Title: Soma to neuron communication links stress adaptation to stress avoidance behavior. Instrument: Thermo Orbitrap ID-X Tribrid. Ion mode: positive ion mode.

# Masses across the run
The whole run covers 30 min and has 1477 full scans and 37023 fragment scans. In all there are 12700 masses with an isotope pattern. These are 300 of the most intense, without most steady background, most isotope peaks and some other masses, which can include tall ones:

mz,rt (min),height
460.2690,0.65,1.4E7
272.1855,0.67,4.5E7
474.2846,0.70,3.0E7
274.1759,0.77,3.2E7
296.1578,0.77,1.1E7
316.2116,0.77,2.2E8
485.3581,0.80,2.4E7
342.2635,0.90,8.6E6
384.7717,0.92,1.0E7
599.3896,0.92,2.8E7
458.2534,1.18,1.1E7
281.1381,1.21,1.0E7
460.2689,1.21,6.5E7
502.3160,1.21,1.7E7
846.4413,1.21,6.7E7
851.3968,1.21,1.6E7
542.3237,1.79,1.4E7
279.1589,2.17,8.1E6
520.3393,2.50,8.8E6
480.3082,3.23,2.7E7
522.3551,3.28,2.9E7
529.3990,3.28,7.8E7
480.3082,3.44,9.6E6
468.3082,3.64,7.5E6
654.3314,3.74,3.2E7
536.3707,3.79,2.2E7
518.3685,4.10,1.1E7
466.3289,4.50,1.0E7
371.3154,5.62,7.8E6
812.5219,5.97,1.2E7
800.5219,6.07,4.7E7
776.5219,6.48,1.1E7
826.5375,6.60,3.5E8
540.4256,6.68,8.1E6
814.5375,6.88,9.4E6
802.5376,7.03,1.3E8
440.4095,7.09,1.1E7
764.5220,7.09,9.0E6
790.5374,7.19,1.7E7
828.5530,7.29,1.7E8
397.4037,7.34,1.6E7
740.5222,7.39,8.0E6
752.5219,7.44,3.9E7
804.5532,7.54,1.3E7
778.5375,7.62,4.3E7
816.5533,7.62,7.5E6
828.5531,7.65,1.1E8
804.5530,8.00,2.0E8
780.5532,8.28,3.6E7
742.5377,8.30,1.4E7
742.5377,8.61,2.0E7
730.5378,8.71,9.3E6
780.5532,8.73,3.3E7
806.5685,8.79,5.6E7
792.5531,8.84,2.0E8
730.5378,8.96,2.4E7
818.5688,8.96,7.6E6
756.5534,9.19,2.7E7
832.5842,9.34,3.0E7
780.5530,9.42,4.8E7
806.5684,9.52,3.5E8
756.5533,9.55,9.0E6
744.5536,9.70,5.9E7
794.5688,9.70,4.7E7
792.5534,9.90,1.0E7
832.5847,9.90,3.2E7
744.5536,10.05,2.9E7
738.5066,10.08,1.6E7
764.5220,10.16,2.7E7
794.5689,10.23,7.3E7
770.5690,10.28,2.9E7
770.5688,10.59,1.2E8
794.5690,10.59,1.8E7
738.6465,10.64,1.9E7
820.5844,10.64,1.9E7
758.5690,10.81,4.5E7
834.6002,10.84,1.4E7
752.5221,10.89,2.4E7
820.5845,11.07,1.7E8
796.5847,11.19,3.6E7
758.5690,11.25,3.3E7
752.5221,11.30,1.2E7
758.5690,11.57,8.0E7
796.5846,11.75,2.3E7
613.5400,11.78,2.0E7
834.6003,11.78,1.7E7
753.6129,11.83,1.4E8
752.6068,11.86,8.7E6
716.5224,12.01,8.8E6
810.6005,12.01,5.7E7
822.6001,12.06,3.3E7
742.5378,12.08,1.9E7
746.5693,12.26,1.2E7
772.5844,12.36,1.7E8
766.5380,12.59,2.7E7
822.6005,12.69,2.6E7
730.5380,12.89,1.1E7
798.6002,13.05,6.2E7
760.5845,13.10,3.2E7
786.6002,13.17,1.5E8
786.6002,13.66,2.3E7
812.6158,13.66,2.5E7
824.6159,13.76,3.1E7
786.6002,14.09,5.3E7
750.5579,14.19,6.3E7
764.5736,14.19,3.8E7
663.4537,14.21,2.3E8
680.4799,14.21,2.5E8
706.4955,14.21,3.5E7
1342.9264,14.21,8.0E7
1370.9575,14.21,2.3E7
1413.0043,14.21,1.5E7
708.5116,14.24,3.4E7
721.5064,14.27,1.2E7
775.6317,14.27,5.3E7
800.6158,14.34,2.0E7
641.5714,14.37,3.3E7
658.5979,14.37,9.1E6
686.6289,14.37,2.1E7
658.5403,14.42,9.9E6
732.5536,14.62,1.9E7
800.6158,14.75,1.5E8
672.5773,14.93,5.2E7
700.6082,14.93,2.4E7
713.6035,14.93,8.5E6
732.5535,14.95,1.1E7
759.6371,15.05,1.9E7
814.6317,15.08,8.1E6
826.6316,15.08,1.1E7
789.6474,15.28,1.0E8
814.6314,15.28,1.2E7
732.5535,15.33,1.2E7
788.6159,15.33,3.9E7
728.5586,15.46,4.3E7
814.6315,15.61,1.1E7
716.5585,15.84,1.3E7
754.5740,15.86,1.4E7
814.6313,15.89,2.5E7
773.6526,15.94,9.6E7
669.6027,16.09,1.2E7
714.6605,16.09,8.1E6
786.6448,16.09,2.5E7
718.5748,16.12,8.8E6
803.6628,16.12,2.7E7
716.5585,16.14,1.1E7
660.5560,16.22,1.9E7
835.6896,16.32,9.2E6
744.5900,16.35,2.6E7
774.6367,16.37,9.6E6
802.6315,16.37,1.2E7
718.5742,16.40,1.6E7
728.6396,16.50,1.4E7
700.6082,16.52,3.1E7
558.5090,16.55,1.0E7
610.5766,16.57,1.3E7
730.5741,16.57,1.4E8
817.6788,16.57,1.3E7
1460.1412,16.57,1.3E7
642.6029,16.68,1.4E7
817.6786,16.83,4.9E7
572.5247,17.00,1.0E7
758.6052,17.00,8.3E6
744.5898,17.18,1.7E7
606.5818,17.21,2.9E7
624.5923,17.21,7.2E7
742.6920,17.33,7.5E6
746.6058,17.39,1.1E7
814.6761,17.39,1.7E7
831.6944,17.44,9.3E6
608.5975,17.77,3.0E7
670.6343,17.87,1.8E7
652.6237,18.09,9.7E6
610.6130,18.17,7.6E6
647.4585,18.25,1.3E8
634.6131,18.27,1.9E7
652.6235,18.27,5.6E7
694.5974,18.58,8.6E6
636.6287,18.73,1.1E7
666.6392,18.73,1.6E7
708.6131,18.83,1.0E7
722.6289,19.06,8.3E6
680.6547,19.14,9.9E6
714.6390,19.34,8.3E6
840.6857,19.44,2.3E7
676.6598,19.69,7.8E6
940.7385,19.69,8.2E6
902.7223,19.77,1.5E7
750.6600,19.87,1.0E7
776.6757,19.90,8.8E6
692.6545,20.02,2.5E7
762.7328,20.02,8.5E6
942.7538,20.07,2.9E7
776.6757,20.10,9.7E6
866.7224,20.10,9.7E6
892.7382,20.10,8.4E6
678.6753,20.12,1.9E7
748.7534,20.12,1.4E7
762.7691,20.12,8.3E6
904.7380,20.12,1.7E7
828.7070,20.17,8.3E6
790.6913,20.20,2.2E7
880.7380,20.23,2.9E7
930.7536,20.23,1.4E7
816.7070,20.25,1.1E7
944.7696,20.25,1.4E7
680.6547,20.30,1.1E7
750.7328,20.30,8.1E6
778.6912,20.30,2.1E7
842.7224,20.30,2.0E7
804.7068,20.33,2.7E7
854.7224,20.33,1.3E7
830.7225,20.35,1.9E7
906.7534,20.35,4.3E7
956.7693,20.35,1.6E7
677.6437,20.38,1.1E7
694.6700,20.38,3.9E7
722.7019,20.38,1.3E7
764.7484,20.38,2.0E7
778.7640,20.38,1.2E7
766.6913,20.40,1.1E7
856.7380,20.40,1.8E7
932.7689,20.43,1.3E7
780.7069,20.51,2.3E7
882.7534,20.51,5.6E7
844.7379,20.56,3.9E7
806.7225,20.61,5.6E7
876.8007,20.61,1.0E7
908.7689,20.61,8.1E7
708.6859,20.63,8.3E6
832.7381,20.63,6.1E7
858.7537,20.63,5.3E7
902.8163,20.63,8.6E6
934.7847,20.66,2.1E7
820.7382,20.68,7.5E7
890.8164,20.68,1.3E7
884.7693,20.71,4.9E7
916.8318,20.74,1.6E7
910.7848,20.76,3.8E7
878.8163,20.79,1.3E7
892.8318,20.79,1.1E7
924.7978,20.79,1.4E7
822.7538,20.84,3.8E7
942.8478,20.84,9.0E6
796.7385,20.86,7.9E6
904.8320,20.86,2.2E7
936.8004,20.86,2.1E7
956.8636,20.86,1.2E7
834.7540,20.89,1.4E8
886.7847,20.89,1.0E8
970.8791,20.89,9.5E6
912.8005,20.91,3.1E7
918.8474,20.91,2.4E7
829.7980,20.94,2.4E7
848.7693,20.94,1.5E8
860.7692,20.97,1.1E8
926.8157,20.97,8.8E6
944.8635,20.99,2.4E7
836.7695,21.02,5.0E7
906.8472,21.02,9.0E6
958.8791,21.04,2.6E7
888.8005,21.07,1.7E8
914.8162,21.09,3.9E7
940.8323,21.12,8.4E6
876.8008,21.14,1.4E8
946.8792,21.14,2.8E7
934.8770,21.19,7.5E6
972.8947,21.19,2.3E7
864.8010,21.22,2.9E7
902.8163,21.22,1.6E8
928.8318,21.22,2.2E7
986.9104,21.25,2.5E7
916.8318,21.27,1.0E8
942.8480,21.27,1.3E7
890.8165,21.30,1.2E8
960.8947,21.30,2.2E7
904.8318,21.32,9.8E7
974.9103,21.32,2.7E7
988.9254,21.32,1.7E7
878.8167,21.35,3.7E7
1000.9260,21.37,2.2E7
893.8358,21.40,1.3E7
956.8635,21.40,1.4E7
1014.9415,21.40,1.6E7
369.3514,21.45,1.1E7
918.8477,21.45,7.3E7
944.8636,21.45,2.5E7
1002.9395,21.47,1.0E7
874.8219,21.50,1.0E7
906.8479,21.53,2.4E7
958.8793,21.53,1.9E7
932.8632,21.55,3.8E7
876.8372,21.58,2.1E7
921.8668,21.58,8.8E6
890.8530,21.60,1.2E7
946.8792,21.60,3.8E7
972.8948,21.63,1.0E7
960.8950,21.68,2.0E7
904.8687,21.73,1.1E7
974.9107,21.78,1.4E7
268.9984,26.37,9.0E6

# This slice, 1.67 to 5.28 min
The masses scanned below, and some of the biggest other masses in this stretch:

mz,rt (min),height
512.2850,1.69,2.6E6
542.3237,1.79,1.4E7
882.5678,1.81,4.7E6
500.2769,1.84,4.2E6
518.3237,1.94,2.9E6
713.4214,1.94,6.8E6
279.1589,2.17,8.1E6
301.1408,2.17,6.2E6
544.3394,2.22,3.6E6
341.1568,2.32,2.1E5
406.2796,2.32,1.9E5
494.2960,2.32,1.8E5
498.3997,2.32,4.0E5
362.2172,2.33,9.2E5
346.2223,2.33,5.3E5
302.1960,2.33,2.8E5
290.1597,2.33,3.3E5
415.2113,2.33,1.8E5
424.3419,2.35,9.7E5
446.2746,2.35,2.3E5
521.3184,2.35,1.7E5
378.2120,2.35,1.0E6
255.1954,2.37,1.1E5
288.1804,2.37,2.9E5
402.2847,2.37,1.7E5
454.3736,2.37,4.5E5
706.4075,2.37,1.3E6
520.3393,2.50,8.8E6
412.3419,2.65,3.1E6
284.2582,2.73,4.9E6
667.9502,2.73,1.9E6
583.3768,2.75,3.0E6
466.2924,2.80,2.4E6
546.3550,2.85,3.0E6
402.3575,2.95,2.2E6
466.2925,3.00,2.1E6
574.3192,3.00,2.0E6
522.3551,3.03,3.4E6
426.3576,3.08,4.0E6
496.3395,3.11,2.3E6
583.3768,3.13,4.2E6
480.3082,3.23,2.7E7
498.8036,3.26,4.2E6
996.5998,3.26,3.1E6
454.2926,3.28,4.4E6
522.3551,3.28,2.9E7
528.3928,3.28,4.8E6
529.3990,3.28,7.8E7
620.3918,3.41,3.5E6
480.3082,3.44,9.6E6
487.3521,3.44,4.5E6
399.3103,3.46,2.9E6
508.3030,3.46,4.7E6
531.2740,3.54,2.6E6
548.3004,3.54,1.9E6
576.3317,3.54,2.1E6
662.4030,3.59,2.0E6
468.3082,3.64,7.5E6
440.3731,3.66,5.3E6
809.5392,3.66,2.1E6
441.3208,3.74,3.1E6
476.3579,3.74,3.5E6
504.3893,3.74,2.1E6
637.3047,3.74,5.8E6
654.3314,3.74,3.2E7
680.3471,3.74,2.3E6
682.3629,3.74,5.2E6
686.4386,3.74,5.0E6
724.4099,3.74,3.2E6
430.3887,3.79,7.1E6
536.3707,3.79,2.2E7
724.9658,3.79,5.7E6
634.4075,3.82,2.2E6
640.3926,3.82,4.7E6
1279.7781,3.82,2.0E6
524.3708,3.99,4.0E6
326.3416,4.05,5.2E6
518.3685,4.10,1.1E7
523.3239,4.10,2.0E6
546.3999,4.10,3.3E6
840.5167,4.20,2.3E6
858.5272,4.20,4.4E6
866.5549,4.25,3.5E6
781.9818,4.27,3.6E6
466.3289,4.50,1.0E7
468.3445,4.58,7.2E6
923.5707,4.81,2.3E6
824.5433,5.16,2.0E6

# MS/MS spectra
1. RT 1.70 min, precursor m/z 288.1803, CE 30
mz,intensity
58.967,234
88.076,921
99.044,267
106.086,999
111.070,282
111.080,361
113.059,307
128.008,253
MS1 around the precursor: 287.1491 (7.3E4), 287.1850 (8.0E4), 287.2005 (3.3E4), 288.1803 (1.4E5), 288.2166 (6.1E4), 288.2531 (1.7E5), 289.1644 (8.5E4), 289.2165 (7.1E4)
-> The ion is C14H26NO5+. Confidence 0.97.
Peak assignments:
- 113.059 = C6H9O2+
- 111.080 = C7H11O+
- 106.086 = C4H12NO2+
- 99.044 = C5H7O2+
- 88.076 = C4H10NO+

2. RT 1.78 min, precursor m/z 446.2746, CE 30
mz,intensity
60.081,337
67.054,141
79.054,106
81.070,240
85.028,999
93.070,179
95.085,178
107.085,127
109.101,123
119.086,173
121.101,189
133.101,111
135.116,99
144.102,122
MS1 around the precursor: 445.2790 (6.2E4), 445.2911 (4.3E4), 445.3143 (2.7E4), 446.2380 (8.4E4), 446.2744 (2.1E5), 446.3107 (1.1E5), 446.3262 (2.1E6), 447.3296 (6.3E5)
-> Ion C22H40NO8+, likely [M+H]+ of C22H39NO8; structure open. Confidence 0.90. Class: Fatty Acyls.
Peak assignments:
- 144.102 = C7H14NO2+
- 135.116 = C10H15+
- 133.101 = C10H13+
- 121.101 = C9H13+
- 119.086 = C9H11+
- 109.101 = C8H13+
- 107.085 = C8H11+
- 95.085 = C7H11+
- 93.070 = C7H9+
- 85.028 = C4H5O2+
- 81.070 = C6H9+
- 79.054 = C6H7+
- 67.054 = C5H7+
- 60.081 = C3H10N+

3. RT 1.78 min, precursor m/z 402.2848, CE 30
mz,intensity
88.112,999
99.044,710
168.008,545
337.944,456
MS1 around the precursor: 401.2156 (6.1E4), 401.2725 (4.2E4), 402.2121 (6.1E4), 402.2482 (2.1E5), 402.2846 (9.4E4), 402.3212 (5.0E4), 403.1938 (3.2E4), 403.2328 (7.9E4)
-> Tentative composition C21H40NO6+. Confidence 0.68. The spectrum may be mixed.
Peak assignments:
- 99.044 = C5H7O2+
- 88.112 = C5H14N+

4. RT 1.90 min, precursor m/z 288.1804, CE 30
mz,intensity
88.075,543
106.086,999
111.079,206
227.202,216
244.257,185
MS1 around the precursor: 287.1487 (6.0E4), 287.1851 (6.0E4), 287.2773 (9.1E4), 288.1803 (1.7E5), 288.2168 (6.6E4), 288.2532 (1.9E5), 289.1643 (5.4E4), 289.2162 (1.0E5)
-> The ion is C14H26NO5+. A better scan would help confirm this. Confidence 0.95. The spectrum may be mixed.
Peak assignments:
- 106.086 = C4H12NO2+
- 88.075 = C4H10NO+

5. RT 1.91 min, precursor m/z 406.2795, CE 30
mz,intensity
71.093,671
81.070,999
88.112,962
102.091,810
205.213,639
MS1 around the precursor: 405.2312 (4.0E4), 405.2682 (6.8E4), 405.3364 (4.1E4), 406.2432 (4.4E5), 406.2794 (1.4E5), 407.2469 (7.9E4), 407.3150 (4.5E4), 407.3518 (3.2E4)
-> Tentative composition C20H40NO7+. Another ion of the same compound would help confirm this. Confidence 0.69. The spectrum may be mixed.
Peak assignments:
- 102.091 = C5H12NO+
- 88.112 = C5H14N+
- 81.070 = C6H9+

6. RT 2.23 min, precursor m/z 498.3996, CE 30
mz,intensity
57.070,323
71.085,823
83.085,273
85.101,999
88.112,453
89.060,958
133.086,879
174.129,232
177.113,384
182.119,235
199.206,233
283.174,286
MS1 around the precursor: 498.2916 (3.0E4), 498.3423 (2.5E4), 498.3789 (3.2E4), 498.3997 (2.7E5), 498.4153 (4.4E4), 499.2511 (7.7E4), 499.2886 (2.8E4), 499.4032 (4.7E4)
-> The ion is C25H56NO8+. Confidence 1.00. Class: Organooxygen compounds.
Peak assignments:
- 283.174 = C12H27O7+
- 199.206 = C13H27O+
- 177.113 = C8H17O4+
- 133.086 = C6H13O3+
- 89.060 = C4H9O2+
- 85.101 = C6H13+
- 83.085 = C6H11+
- 71.085 = C5H11+
- 57.070 = C4H9+

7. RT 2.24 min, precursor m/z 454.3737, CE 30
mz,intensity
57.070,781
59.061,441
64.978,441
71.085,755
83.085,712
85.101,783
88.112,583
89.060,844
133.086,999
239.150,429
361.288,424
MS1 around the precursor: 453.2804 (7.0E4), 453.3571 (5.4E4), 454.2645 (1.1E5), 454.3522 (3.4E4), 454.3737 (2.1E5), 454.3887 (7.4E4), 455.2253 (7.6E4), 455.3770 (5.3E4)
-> The ion is C23H52NO7+. Confidence 0.99. Class: Organooxygen compounds.
Peak assignments:
- 133.086 = C6H13O3+
- 89.060 = C4H9O2+
- 85.101 = C6H13+
- 83.085 = C6H11+
- 71.085 = C5H11+
- 57.070 = C4H9+

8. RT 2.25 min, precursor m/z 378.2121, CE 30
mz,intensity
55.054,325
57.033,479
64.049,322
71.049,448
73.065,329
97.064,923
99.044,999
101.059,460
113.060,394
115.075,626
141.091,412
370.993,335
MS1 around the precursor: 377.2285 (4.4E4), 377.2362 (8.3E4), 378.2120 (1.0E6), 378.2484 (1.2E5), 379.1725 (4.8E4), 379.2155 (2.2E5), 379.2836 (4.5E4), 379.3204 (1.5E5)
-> Ion C17H32NO8+, likely [M+NH4]+ of C17H28O8; structure open. Confidence 0.87.
Candidates for C17H28O8 [M+NH4]+, with the chance of each:
- C(OCC(COCC1CO1)(COCC1CO1)COCC1CO1)C1CO1 (0.28)
- CCC(=O)OCC(COC(=O)CC)(COC(=O)CC)COC(=O)CC (0.05)
- something else (0.67)
Peak assignments:
- 141.091 = C8H13O2+
- 115.075 = C6H11O2+
- 113.060 = C6H9O2+
- 101.059 = C5H9O2+
- 99.044 = C5H7O2+
- 97.064 = C6H9O+
- 73.065 = C4H9O+
- 71.049 = C4H7O+
- 57.033 = C3H5O+
- 55.054 = C4H7+

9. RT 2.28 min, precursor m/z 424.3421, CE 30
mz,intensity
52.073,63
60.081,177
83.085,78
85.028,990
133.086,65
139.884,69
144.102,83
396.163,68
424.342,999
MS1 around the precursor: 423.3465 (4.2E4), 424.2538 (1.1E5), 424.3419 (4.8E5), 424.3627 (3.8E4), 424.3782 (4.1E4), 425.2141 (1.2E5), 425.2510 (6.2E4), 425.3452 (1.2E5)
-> The ion is C25H46NO4+. Confidence 1.00. Class: Fatty Acyls.
Peak assignments:
- 424.342 = C25H46NO4+ precursor
- 144.102 = C7H14NO2+
- 85.028 = C4H5O2+
- 83.085 = C6H11+
- 60.081 = C3H10N+

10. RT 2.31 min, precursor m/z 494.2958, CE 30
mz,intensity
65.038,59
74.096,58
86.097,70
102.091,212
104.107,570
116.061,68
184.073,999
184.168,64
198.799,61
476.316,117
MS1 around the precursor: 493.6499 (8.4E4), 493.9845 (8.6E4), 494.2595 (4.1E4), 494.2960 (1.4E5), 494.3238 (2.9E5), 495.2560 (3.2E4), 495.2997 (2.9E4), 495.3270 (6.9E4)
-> By mass alone: 104.107 C5H14NO+, 102.091 C5H12NO+, 86.097 C5H12N+, 74.096 C4H12N+, 65.038 C5H5+. No formula scored well. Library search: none. The spectrum may be mixed.

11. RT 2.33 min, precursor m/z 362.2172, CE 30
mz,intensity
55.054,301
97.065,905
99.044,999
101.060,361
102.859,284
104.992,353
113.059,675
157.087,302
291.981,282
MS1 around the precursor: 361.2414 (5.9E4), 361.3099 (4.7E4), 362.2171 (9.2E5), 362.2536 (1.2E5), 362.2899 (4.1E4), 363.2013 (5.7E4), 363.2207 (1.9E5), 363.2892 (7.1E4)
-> The ion is C17H32NO7+. Confidence 0.97.
Candidates for C17H28O7 [M+NH4]+, with the chance of each:
- [6-oxo-6-(2-prop-2-enoyloxyethoxy)hexyl] 6-hydroxyhexanoate, C=CC(=O)OCCOC(=O)CCCCCOC(=O)CCCCCO (0.11)
- C=CC(=O)OCCCOC(C1COC(C)(C)O1)C1COC(C)(C)O1 (0.04)
- something else (0.85)
Peak assignments:
- 157.087 = C8H13O3+
- 113.059 = C6H9O2+
- 101.060 = C5H9O2+
- 99.044 = C5H7O2+
- 97.065 = C6H9O+
- 55.054 = C4H7+

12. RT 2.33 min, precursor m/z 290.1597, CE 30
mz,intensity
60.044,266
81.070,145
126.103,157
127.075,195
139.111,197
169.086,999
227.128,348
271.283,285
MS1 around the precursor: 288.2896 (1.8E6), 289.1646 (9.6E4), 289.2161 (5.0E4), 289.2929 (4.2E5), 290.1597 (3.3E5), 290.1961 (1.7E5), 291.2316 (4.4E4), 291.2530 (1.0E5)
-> Tentative composition C13H24NO6+. Confidence 0.81.
Peak assignments:
- 227.128 = C12H19O4+ (loss of CH5NO2)
- 169.086 = C9H13O3+
- 139.111 = C9H15O+
- 127.075 = C7H11O2+
- 81.070 = C6H9+
- 60.044 = C2H6NO+

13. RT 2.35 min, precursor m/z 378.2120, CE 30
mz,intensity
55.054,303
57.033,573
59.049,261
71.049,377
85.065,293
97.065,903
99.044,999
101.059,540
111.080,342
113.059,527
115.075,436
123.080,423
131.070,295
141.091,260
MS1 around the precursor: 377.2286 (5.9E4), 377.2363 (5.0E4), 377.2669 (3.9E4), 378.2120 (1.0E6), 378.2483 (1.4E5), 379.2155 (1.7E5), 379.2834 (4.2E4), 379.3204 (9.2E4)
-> Tentative composition C17H32NO8+. Confidence 0.85.
Peak assignments:
- 141.091 = C8H13O2+
- 131.070 = C6H11O3+
- 123.080 = C8H11O+
- 115.075 = C6H11O2+
- 113.059 = C6H9O2+
- 111.080 = C7H11O+
- 101.059 = C5H9O2+
- 99.044 = C5H7O2+
- 97.065 = C6H9O+
- 85.065 = C5H9O+
- 71.049 = C4H7O+
- 59.049 = C3H7O+
- 57.033 = C3H5O+
- 55.054 = C4H7+

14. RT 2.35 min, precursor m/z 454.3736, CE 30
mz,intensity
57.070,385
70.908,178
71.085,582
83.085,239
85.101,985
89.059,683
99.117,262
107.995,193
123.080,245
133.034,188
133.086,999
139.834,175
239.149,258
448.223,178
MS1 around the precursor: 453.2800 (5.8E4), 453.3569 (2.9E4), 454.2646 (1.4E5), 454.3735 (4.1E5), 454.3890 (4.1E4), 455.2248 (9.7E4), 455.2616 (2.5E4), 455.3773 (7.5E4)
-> Ion C23H52NO7+, likely [M+NH4]+ of C23H48O7; structure open. Confidence 0.96. Class: Organooxygen compounds.
Candidates for C23H48O7 [M+NH4]+, with the chance of each:
- CCCCCCCCCCOCC(C)OCCOCCOCCOCCOCCO (in silico) (0.17)
- something else (0.83)
Peak assignments:
- 239.149 = C10H23O6+
- 133.086 = C6H13O3+
- 123.080 = C8H11O+
- 99.117 = C7H15+
- 89.059 = C4H9O2+
- 85.101 = C6H13+
- 83.085 = C6H11+
- 71.085 = C5H11+
- 57.070 = C4H9+

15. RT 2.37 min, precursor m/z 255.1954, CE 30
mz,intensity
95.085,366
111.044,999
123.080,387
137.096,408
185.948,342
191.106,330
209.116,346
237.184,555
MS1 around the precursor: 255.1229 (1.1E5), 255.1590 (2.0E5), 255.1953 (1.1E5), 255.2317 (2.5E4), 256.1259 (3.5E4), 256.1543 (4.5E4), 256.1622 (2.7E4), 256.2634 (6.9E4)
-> The ion is C15H27O3+. Confidence 0.95.
Candidates for C15H26O3 [M+H]+, with the chance of each:
- Xylariterpenoid I, CC1=CCC2(O)CC1C2(C)CCC(O)C(C)(C)O (0.08)
- 3-decylidene-4-hydroxy-5-methyloxolan-2-one, CCCCCCCCCC=C1C(=O)OC(C)C1O (0.05)
- Rhombitriol, C=C1CCCC2(C)CC(O)C(C(C)(C)O)CC12O (0.05)
- something else (0.82)
Peak assignments:
- 237.184 = C15H25O2+ (loss of H2O)
- 137.096 = C9H13O+
- 123.080 = C8H11O+
- 111.044 = C6H7O2+
- 95.085 = C7H11+

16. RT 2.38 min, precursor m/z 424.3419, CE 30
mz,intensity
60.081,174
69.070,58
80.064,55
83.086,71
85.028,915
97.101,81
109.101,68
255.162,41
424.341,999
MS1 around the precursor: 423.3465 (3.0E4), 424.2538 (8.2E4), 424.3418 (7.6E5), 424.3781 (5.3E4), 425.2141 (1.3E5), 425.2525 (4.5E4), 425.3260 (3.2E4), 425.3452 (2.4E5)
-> The ion is C25H46NO4+. Confidence 1.00. Class: Fatty Acyls.
Peak assignments:
- 424.341 = C25H46NO4+ precursor
- 109.101 = C8H13+
- 97.101 = C7H13+
- 85.028 = C4H5O2+
- 83.086 = C6H11+
- 69.070 = C5H9+
- 60.081 = C3H10N+

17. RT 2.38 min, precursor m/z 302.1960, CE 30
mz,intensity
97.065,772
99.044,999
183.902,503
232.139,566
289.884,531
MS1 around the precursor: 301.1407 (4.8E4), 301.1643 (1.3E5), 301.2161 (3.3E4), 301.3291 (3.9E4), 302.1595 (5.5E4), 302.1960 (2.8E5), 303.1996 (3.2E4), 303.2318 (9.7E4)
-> The ion is C15H28NO5+. Confidence 0.96.
Peak assignments:
- 99.044 = C5H7O2+
- 97.065 = C6H9O+

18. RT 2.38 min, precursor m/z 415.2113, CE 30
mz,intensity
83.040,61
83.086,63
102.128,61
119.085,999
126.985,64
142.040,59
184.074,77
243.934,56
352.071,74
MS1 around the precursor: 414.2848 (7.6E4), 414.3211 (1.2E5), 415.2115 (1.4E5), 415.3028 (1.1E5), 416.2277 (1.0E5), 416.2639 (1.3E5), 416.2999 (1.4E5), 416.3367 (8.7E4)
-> Tentative composition C24H31O6+. Confidence 0.66. The spectrum may be mixed.
Candidates, with the chance of each:
- Schizandrin, COc1cc2c(c(OC)c1OC)-c1c(cc(OC)c(OC)c1OC)CC(C)(O)C(C)C2 as [M+H-H2O]+ (0.26)
- Dimethyldibenzylidene sorbitol, Cc1ccc(C2OC3COC(c4ccc(C)c(C)c4)OC3C(C(O)CO)O2)cc1C as [M+H]+ (0.03)
- something else (0.71)
Peak assignments:
- 119.085 = C9H11+
- 83.086 = C6H11+

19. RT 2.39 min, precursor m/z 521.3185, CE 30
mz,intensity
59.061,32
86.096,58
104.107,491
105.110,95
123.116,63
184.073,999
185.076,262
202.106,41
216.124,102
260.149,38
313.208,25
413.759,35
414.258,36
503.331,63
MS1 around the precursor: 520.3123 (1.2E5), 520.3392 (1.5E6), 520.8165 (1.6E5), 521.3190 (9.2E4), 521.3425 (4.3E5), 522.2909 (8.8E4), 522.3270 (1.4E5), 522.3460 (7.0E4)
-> By mass alone: 123.116 C9H15+, 104.107 C5H14NO+, 86.096 C5H12N+. No formula scored well. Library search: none. The spectrum may be mixed.

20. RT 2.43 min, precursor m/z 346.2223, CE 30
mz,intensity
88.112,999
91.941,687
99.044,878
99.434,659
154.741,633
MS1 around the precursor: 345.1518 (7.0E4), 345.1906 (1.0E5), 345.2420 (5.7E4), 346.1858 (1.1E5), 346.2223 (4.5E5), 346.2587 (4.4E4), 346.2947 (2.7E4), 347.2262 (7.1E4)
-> Tentative composition C17H32NO6+. Much of the strong signal is not assigned to this ion.

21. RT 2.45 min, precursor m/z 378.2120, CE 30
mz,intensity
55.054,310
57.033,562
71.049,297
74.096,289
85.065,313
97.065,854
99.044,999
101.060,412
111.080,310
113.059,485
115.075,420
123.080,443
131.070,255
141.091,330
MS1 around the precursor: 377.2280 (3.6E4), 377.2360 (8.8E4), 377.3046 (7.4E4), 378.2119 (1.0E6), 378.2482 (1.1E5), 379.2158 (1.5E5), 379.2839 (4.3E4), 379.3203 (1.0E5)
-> The ion is C17H32NO8+. Confidence 0.91.
Peak assignments:
- 141.091 = C8H13O2+
- 131.070 = C6H11O3+
- 123.080 = C8H11O+
- 115.075 = C6H11O2+
- 113.059 = C6H9O2+
- 111.080 = C7H11O+
- 101.060 = C5H9O2+
- 99.044 = C5H7O2+
- 97.065 = C6H9O+
- 85.065 = C5H9O+
- 71.049 = C4H7O+
- 57.033 = C3H5O+
- 55.054 = C4H7+

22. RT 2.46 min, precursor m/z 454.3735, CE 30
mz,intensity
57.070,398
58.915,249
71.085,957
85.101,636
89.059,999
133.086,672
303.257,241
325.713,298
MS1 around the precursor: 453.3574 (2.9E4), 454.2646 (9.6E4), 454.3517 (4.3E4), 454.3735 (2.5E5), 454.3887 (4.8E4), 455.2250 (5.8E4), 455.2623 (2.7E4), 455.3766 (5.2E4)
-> [M+NH4]+ of C23H48O7; a weak lead is CCCCCCCCCCCOCCOCCOCCOCCOCCOCCO or something close to it. Confidence 0.62. Class: Organooxygen compounds.
Peak assignments:
- 133.086 = C6H13O3+
- 89.059 = C4H9O2+
- 85.101 = C6H13+
- 71.085 = C5H11+
- 57.070 = C4H9+

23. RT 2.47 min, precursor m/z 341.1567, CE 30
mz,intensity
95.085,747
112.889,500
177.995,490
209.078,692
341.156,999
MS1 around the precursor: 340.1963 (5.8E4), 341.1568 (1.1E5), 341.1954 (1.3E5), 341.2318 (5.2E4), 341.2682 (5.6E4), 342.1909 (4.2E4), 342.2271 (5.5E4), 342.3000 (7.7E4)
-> The ion is C15H26NaO7+. Another ion of the same compound would help confirm this. Confidence 0.92.
Peak assignments:
- 341.156 = C15H26NaO7+ precursor
- 209.078 = C9H14NaO4+
- 95.085 = C7H11+

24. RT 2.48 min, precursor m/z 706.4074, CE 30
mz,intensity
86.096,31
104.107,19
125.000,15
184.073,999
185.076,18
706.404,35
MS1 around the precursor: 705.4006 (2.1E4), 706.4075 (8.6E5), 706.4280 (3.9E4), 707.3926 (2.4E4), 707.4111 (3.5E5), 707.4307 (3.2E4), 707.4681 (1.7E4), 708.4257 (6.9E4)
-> Tentative composition C38H61NO9P+. Another ion of the same compound would help confirm this. Confidence 0.66.
Peak assignments:
- 706.404 = C38H61NO9P+ precursor
- 184.073 = C5H15NO4P+

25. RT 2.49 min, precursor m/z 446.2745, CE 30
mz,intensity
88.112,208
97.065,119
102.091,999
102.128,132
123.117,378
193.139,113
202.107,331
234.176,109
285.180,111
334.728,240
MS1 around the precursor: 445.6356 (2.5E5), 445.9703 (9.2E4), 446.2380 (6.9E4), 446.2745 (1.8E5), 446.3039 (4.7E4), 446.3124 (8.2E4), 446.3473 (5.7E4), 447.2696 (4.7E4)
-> Ranked ion formulas (unconfirmed): C22H40NO8+, score 0.75. If C22H40NO8+: fragments: 202.107 C9H16NO4+, 123.117 C9H15+, 97.065 C6H9O+. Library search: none. The spectrum may be mixed.

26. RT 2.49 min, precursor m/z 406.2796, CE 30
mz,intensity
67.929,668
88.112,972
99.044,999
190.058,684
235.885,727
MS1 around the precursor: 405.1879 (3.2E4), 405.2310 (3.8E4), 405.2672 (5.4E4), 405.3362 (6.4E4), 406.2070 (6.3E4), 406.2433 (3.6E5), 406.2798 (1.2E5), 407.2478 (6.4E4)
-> Tentative composition C20H40NO7+. A better scan would help confirm this. Much of the strong signal is not assigned to this ion. The spectrum may be mixed.

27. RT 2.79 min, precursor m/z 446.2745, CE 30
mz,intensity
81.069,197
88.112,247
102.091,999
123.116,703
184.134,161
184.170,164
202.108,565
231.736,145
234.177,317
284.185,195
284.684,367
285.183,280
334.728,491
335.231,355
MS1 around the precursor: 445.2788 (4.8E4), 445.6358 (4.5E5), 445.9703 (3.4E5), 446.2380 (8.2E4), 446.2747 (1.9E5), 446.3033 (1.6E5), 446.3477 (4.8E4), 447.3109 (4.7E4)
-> By mass alone: 123.116 C9H15+, 102.091 C5H12NO+, 88.112 C5H14N+, 81.069 C6H9+. No formula scored well. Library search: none. The spectrum may be mixed.

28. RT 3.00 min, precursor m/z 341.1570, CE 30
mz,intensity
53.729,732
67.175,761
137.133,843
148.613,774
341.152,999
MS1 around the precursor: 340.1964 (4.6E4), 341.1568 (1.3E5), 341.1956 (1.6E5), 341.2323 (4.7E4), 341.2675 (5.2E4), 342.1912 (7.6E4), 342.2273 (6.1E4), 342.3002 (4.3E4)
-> Tentative composition C15H26NaO7+. Another ion of the same compound would help confirm this. The spectrum may be mixed.

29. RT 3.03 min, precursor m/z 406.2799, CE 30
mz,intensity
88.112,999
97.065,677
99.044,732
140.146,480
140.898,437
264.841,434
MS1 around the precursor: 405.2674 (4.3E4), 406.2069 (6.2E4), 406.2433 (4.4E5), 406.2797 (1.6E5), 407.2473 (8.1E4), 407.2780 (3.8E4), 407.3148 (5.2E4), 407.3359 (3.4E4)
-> Tentative composition C20H40NO7+. A better scan would help confirm this. Confidence 0.83. The spectrum may be mixed.
Peak assignments:
- 99.044 = C5H7O2+
- 97.065 = C6H9O+
- 88.112 = C5H14N+

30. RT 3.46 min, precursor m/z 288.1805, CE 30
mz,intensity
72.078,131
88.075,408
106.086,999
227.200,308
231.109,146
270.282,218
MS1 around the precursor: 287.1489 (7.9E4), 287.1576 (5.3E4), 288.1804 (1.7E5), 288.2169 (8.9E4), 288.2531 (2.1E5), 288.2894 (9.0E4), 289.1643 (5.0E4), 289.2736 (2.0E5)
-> The ion is C14H26NO5+. A better scan would help confirm this. Confidence 0.92. The spectrum may be mixed.
Peak assignments:
- 106.086 = C4H12NO2+
- 88.075 = C4H10NO+

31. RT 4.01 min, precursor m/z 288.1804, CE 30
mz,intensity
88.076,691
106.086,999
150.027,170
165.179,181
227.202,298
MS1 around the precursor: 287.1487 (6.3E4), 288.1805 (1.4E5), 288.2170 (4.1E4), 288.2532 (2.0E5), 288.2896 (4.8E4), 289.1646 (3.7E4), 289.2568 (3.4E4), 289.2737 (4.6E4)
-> The ion is C14H26NO5+. A better scan would help confirm this. Confidence 0.96. The spectrum may be mixed.
Peak assignments:
- 106.086 = C4H12NO2+
- 88.076 = C4H10NO+

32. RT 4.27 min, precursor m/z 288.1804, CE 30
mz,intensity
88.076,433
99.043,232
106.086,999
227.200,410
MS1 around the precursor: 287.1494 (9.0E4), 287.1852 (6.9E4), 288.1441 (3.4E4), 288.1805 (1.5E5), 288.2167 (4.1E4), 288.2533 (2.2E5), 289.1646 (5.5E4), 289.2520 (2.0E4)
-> The ion is C14H26NO5+. A better scan would help confirm this. Confidence 0.90. The spectrum may be mixed.
Peak assignments:
- 106.086 = C4H12NO2+
- 99.043 = C5H7O2+
- 88.076 = C4H10NO+

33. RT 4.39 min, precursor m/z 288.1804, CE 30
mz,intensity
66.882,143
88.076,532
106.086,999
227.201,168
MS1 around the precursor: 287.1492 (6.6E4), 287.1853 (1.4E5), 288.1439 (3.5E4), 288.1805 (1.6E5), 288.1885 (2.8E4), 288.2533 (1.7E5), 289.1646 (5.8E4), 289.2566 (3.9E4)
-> The ion is C14H26NO5+. A better scan would help confirm this. Confidence 0.96. The spectrum may be mixed.
Peak assignments:
- 106.086 = C4H12NO2+
- 88.076 = C4H10NO+

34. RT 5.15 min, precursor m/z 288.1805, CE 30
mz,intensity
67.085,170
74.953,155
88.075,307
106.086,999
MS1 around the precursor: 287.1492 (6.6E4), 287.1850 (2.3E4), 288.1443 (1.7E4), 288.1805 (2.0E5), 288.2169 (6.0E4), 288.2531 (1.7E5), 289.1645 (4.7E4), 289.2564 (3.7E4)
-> The ion is C14H26NO5+. Confidence 0.92.
Peak assignments:
- 106.086 = C4H12NO2+
- 88.075 = C4H10NO+

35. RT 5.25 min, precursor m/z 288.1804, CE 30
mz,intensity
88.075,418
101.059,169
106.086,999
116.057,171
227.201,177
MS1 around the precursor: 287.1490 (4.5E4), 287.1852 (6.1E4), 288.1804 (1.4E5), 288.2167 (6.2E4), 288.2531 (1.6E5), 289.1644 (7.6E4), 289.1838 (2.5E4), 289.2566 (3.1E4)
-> The ion is C14H26NO5+. A better scan would help confirm this. Confidence 0.95. The spectrum may be mixed.
Peak assignments:
- 106.086 = C4H12NO2+
- 101.059 = C5H9O2+
- 88.075 = C4H10NO+

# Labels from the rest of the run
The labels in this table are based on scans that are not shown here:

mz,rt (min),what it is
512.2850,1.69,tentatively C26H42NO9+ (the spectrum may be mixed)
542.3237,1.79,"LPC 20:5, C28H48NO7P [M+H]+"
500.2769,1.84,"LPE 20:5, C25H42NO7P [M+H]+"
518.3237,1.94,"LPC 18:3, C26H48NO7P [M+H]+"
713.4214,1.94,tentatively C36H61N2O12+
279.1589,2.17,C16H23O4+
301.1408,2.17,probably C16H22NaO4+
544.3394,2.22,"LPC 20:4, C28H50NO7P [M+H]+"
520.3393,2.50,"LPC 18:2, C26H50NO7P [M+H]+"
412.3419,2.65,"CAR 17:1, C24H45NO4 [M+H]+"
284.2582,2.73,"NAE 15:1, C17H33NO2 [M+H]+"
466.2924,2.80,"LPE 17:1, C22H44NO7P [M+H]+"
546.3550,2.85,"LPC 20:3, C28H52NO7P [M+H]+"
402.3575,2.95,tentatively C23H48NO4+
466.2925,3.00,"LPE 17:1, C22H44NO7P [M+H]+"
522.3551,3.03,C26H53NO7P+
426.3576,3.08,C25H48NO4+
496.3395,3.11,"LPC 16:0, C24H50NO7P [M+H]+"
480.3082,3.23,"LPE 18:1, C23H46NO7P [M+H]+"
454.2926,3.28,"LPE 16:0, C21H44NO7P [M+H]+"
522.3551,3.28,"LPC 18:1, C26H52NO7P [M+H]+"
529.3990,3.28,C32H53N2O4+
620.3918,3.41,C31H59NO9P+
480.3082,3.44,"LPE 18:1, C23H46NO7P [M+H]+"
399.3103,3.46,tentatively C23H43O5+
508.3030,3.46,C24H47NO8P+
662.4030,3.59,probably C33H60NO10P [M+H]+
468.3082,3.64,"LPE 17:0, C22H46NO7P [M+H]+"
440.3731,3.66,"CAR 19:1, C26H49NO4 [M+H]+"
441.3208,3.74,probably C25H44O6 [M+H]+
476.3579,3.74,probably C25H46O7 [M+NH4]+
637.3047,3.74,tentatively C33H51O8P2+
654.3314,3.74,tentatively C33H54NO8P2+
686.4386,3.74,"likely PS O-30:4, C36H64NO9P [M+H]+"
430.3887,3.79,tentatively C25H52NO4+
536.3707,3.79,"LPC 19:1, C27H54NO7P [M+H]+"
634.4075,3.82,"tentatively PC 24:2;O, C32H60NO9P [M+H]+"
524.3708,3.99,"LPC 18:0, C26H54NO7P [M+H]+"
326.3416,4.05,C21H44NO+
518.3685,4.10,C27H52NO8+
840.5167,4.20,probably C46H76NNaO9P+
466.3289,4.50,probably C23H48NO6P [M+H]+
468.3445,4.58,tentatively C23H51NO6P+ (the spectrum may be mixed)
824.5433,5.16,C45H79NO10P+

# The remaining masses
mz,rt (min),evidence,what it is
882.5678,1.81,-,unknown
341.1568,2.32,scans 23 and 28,probably C15H26NaO7+
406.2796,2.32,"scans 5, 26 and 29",tentatively C20H40NO7+ (the spectrum may be mixed)
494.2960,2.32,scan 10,unknown
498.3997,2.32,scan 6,C25H56NO8+
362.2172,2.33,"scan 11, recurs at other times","C17H32NO7+ (perhaps background, or a peak's tail)"
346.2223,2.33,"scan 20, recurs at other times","tentatively C17H32NO6+ (the spectrum may be mixed) (perhaps background, or a peak's tail)"
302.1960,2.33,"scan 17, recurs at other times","C15H28NO5+ (perhaps background, or a peak's tail)"
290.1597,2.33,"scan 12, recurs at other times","tentatively C13H24NO6+ (perhaps background, or a peak's tail)"
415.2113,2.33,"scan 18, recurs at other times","tentatively C24H31O6+ (the spectrum may be mixed) (perhaps background, or a peak's tail)"
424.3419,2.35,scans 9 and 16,C25H46NO4+
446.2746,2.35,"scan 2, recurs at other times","probably C22H39NO8 [M+H]+ (perhaps background, or a peak's tail)"
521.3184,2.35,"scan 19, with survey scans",probably an isotope peak of 520.8165
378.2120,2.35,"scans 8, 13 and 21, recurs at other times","probably C17H28O8 [M+NH4]+ (perhaps background, or a peak's tail)"
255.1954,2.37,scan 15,C15H27O3+
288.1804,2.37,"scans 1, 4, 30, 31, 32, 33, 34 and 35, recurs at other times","C14H26NO5+ (perhaps background, or a peak's tail)"
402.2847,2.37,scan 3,tentatively C21H40NO6+ (the spectrum may be mixed)
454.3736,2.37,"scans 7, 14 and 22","tentatively CCCCCCCCCCCOCCOCCOCCOCCOCCOCCO or an isomer, C23H48O7 [M+NH4]+, usually a lab contaminant"
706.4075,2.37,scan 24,tentatively C38H61NO9P+
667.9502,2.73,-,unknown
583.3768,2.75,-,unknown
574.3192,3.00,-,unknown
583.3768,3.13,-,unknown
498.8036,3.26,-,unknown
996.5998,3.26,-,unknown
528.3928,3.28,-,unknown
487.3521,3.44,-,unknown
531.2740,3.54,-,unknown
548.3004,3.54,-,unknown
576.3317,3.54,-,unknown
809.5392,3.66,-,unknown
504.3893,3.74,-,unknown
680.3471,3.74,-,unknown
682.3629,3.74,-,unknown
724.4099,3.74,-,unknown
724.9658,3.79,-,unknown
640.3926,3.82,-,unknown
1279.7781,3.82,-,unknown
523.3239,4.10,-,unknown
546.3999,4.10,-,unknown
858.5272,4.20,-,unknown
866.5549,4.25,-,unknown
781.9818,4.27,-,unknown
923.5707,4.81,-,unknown